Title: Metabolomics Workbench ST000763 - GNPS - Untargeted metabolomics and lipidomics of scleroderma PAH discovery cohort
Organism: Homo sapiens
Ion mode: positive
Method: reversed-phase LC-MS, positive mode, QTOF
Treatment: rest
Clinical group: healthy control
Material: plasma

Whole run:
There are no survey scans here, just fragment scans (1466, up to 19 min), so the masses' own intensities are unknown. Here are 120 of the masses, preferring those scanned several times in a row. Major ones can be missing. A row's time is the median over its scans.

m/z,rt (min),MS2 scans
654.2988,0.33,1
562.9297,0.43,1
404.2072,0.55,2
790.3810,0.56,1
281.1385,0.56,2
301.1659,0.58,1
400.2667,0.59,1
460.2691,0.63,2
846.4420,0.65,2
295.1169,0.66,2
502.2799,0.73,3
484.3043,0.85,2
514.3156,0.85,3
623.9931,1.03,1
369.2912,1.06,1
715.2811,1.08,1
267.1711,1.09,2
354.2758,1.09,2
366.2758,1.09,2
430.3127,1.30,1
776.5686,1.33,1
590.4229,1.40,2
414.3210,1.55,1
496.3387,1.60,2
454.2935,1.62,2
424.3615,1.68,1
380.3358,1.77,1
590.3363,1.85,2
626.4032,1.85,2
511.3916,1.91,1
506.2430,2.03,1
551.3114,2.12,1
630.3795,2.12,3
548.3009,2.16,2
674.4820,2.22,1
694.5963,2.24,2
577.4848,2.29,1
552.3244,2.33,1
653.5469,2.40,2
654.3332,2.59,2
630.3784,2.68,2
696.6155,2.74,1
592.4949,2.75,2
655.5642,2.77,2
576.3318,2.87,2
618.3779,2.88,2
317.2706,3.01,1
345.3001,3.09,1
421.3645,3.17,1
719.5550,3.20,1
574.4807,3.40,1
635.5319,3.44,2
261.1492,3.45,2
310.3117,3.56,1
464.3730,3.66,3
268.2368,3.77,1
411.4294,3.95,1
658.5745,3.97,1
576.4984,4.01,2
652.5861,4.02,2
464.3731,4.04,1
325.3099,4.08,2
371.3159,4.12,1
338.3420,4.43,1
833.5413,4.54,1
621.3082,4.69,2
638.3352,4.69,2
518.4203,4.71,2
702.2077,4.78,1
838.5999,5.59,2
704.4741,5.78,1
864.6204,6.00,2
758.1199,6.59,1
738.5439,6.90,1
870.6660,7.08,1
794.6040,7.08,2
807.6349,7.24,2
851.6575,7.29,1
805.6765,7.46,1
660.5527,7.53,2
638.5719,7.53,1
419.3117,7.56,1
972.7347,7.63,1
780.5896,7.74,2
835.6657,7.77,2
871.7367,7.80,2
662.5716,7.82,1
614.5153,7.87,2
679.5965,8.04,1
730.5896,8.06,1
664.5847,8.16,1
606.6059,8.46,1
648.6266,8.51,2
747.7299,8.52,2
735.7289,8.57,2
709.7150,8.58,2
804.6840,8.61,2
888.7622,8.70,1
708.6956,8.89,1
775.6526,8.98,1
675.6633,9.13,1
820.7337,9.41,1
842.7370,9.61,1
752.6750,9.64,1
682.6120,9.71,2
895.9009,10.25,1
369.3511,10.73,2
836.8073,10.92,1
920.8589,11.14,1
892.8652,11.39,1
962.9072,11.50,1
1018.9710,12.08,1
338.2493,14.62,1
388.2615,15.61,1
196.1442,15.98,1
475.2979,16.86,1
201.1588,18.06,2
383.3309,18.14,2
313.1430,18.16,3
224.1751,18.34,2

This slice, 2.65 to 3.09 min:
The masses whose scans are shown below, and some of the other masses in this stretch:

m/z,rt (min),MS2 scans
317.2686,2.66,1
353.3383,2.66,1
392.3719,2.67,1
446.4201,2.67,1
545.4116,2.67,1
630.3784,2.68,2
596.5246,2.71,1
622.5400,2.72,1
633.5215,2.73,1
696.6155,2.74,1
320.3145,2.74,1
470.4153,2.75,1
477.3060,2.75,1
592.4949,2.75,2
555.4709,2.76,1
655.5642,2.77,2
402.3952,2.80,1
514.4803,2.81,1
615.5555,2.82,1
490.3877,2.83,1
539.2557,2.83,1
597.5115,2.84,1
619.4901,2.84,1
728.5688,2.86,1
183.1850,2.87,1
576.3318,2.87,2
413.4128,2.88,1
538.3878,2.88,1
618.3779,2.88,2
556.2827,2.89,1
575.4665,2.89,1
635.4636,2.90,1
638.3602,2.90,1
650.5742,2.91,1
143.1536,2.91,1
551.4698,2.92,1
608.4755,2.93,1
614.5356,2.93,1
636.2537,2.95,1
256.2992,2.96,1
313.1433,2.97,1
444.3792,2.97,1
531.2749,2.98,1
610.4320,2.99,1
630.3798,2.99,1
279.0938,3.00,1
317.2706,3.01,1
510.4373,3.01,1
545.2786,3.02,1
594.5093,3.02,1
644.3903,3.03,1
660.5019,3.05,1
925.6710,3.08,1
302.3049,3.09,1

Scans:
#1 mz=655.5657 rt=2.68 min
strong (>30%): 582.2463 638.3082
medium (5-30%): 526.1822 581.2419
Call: Ion formula probably C38H75N2O6+. Another ion of the same compound would help confirm this. Much of the strong signal is not assigned to this ion.

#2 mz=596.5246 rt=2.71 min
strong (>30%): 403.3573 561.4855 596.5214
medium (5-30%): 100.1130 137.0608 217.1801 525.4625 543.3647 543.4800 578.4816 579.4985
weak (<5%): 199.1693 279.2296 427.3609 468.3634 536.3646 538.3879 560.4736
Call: Ion formula probably C36H70NO5+. Another ion of the same compound would help confirm this. (p = 0.55).
Peak formulas, by exact mass:
- 137.0608 C8H9O2+
- 199.1693 C12H23O2+
- 217.1801 C12H25O3+
- 543.4800 C36H63O3+ (loss of 2 H2O + NH3)
- 561.4855 C36H65O4+ (loss of H2O + NH3)
- 579.4985 C36H67O5+ (loss of NH3)
- 596.5214 C36H70NO5+ (precursor)

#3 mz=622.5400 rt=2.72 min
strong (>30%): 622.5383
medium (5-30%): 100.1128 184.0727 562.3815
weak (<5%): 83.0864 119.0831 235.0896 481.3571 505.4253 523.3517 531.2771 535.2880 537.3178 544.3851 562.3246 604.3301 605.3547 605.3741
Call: Fragments with one fitting formula: 100.1128 C6H14N+, 83.0864 C6H11+.

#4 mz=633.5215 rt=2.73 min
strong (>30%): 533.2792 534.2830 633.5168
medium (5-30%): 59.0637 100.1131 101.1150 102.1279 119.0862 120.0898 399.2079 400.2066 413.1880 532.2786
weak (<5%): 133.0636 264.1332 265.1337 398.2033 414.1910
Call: Fragments with one fitting formula: 119.0862 C9H11+, 102.1279 C6H16N+, 100.1131 C6H14N+.

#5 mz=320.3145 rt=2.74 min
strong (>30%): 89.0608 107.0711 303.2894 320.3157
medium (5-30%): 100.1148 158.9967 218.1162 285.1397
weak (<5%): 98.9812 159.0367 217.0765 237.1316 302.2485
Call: Ion formula probably C18H42NO3+. This scan alone may not settle the call. (p = 0.73).
Peak formulas, by exact mass:
- 107.0711 C4H11O3+
- 303.2894 C18H39O3+ (loss of NH3)
- 320.3157 C18H42NO3+ (precursor)
Candidates for C18H38O3 [M+NH4]+, with the chance of each:
- 2-(2-tetradecoxyethoxy)ethanol, CCCCCCCCCCCCCCOCCOCCO: 0.34
- none of these: 0.66

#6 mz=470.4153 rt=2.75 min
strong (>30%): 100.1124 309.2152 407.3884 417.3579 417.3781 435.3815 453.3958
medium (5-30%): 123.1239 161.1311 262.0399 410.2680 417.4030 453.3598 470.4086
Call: Mass differences fit H2O + NH3 to 435.3815. Fragments with one fitting formula: 100.1124 C6H14N+.

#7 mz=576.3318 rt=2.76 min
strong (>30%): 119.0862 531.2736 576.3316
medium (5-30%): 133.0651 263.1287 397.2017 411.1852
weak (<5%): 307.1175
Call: Candidate ion formulas, none certain: C35H46NO6+, score 0.44. Mass differences fit C2H7N to 531.2736. Fragments with one fitting formula: 119.0862 C9H11+.

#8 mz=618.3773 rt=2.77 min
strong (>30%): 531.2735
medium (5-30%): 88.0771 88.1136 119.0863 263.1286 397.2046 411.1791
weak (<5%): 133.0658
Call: Candidate ion formulas, none certain: C38H52NO6+, score 0.19. Fragments with one fitting formula: 119.0863 C9H11+.

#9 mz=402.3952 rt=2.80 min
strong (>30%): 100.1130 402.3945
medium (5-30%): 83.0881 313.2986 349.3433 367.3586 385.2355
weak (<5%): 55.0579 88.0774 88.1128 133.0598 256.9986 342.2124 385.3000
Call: Ion formula probably C24H52NO3+. This scan alone may not settle the call. (p = 0.76).
Peak formulas, by exact mass:
- 100.1130 C6H14N+
- 367.3586 C24H47O2+ (loss of H2O + NH3)
- 402.3945 C24H52NO3+ (precursor)
Candidates, with the chance of each:
- 24-hydroxytetracosanoate, O=C(O)CCCCCCCCCCCCCCCCCCCCCCCO as [M+NH4]+: 0.11
- CC(C)CN(C)COC(C)CC(OC(C)(C)CCOC(C)C(C)C)C(C)(C)C as [M+H]+: 0.11
- 5-hydroxytetracosanoic acid, CCCCCCCCCCCCCCCCCCCC(O)CCCC(=O)O as [M+NH4]+: 0.05
- hydroxytetracosanoate, CCCCCCCCCCCCCCCCCCCCCCC(O)C(=O)O as [M+NH4]+: 0.03
- none of these: 0.70

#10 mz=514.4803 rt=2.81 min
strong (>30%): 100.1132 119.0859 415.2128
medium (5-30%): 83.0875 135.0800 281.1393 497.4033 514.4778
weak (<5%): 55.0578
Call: Fragments with one fitting formula: 119.0859 C9H11+, 100.1132 C6H14N+.

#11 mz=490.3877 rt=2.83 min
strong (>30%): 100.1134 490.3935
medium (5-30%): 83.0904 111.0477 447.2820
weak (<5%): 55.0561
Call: Ion formula probably C30H52NO4+. This scan alone may not settle the call.

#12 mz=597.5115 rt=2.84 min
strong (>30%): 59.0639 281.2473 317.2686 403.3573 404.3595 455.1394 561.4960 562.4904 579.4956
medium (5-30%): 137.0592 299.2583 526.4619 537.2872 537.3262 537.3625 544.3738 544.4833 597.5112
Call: Not annotated.

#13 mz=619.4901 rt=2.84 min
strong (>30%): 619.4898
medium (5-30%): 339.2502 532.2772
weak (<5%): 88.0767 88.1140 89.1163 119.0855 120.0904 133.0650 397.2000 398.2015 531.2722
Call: Ion formula probably C36H68NaO6+. Another ion of the same compound would help confirm this.

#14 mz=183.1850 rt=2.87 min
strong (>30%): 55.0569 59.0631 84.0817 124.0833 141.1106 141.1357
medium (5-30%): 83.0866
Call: Fragments with one fitting formula: 84.0817 C5H10N+, 83.0866 C6H11+.

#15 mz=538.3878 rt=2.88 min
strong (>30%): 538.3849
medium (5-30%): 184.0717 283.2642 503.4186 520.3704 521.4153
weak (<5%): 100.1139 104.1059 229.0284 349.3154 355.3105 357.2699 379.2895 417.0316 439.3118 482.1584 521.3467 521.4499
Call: Ion formula probably C27H57NO7P+. This scan alone may not settle the call.

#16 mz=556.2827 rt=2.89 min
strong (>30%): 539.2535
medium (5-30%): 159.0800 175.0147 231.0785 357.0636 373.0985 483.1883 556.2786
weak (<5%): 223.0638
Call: Unassigned.

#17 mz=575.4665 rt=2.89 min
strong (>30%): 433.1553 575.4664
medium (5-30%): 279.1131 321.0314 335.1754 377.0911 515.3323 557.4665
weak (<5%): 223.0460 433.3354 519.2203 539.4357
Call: Ion formula probably C36H63O5+. This scan alone may not settle the call.

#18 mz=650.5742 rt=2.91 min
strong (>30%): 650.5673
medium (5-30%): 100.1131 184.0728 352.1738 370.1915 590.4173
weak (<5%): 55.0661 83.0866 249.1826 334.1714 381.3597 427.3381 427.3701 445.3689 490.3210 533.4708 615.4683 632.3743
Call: Fragments with one fitting formula: 100.1131 C6H14N+, 83.0866 C6H11+.

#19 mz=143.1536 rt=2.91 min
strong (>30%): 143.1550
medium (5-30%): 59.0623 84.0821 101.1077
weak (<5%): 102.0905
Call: C8H19N2+; most likely C8H18N2 as [M+H]+. No structure assigned.

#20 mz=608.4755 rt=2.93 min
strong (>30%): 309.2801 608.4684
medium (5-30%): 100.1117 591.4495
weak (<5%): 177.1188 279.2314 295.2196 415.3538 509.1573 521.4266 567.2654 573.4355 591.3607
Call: Mass differences fit NH3 to 591.4495. Fragments with one fitting formula: 100.1117 C6H14N+.

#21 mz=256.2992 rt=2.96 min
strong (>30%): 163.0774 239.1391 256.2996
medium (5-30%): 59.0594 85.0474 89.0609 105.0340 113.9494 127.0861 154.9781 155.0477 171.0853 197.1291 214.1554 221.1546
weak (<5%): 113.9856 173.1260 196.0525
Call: Unassigned.

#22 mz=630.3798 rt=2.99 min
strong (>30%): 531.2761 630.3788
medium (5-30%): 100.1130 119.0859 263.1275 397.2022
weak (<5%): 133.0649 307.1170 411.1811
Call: Candidate ion formulas, none certain: C39H52NO6+, score 0.11. Fragments with one fitting formula: 119.0859 C9H11+, 100.1130 C6H14N+.

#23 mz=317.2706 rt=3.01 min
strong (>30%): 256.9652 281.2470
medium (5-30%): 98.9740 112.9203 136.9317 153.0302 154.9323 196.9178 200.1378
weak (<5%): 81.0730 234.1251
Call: C18H37O4+; most likely C18H36O4 as [M+H]+. No structure assigned.

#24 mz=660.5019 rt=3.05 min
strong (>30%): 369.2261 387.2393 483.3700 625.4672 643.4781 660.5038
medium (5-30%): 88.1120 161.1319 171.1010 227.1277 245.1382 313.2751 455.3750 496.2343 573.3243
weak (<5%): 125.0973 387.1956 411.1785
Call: Ion formula probably C36H70NO9+.
Peak formulas, by exact mass:
- 125.0973 C8H13O+
- 161.1319 C12H17+
- 171.1010 C9H15O3+
- 227.1277 C12H19O4+
- 245.1382 C12H21O5+
- 313.2751 C19H37O3+
- 387.2393 C20H35O7+
- 455.3750 C27H51O5+
- 483.3700 C28H51O6+
- 625.4672 C36H65O8+ (loss of H2O + NH3)
- 643.4781 C36H67O9+ (loss of NH3)
- 660.5038 C36H70NO9+ (precursor)

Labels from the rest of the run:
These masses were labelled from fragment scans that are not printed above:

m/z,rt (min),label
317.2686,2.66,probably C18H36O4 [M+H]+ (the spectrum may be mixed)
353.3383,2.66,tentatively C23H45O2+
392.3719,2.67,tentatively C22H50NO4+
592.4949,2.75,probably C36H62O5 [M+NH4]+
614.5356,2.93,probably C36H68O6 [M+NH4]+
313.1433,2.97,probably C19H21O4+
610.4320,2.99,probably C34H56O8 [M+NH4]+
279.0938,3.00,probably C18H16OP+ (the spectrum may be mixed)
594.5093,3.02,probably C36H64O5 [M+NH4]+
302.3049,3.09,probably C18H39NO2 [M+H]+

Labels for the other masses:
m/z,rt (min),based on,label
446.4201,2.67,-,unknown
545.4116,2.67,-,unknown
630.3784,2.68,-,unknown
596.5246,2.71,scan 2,tentatively C36H70NO5+
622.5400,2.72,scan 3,unknown
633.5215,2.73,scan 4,unknown
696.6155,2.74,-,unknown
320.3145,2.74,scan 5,"tentatively C18H42NO3+, in a PEG-type series, so probably a contaminant"
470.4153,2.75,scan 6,unknown
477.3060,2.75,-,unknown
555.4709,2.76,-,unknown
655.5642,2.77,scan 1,tentatively C38H75N2O6+ (the spectrum may be mixed)
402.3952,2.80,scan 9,tentatively C24H52NO3+
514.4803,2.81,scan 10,unknown
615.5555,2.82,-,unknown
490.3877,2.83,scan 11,tentatively C30H52NO4+
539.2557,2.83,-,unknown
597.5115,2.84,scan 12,unknown
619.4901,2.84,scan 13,tentatively C36H68NaO6+
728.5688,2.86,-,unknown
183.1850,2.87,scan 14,unknown
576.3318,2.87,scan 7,unknown
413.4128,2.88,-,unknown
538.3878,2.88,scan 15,tentatively C27H57NO7P+
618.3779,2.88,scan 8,unknown
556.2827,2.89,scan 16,unknown
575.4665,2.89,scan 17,tentatively C36H63O5+
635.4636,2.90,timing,probably [M+K]+ of the molecule that gives 614.5356 (C36H68O6)
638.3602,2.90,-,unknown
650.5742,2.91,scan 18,unknown
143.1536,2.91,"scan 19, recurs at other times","probably C8H18N2 [M+H]+ (perhaps background, or a peak's tail)"
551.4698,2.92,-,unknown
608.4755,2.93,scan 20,unknown
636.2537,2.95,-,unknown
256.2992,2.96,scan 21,unknown
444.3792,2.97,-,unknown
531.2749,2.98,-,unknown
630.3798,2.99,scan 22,unknown
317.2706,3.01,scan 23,probably C18H36O4 [M+H]+
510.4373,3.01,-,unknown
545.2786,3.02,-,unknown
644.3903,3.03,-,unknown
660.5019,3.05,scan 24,tentatively C36H70NO9+
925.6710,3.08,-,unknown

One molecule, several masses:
- At 2.93 min, 2 masses probably come from one molecule, C36H68O6: 614.5356 [M+NH4]+ and 635.4636 [M+K]+.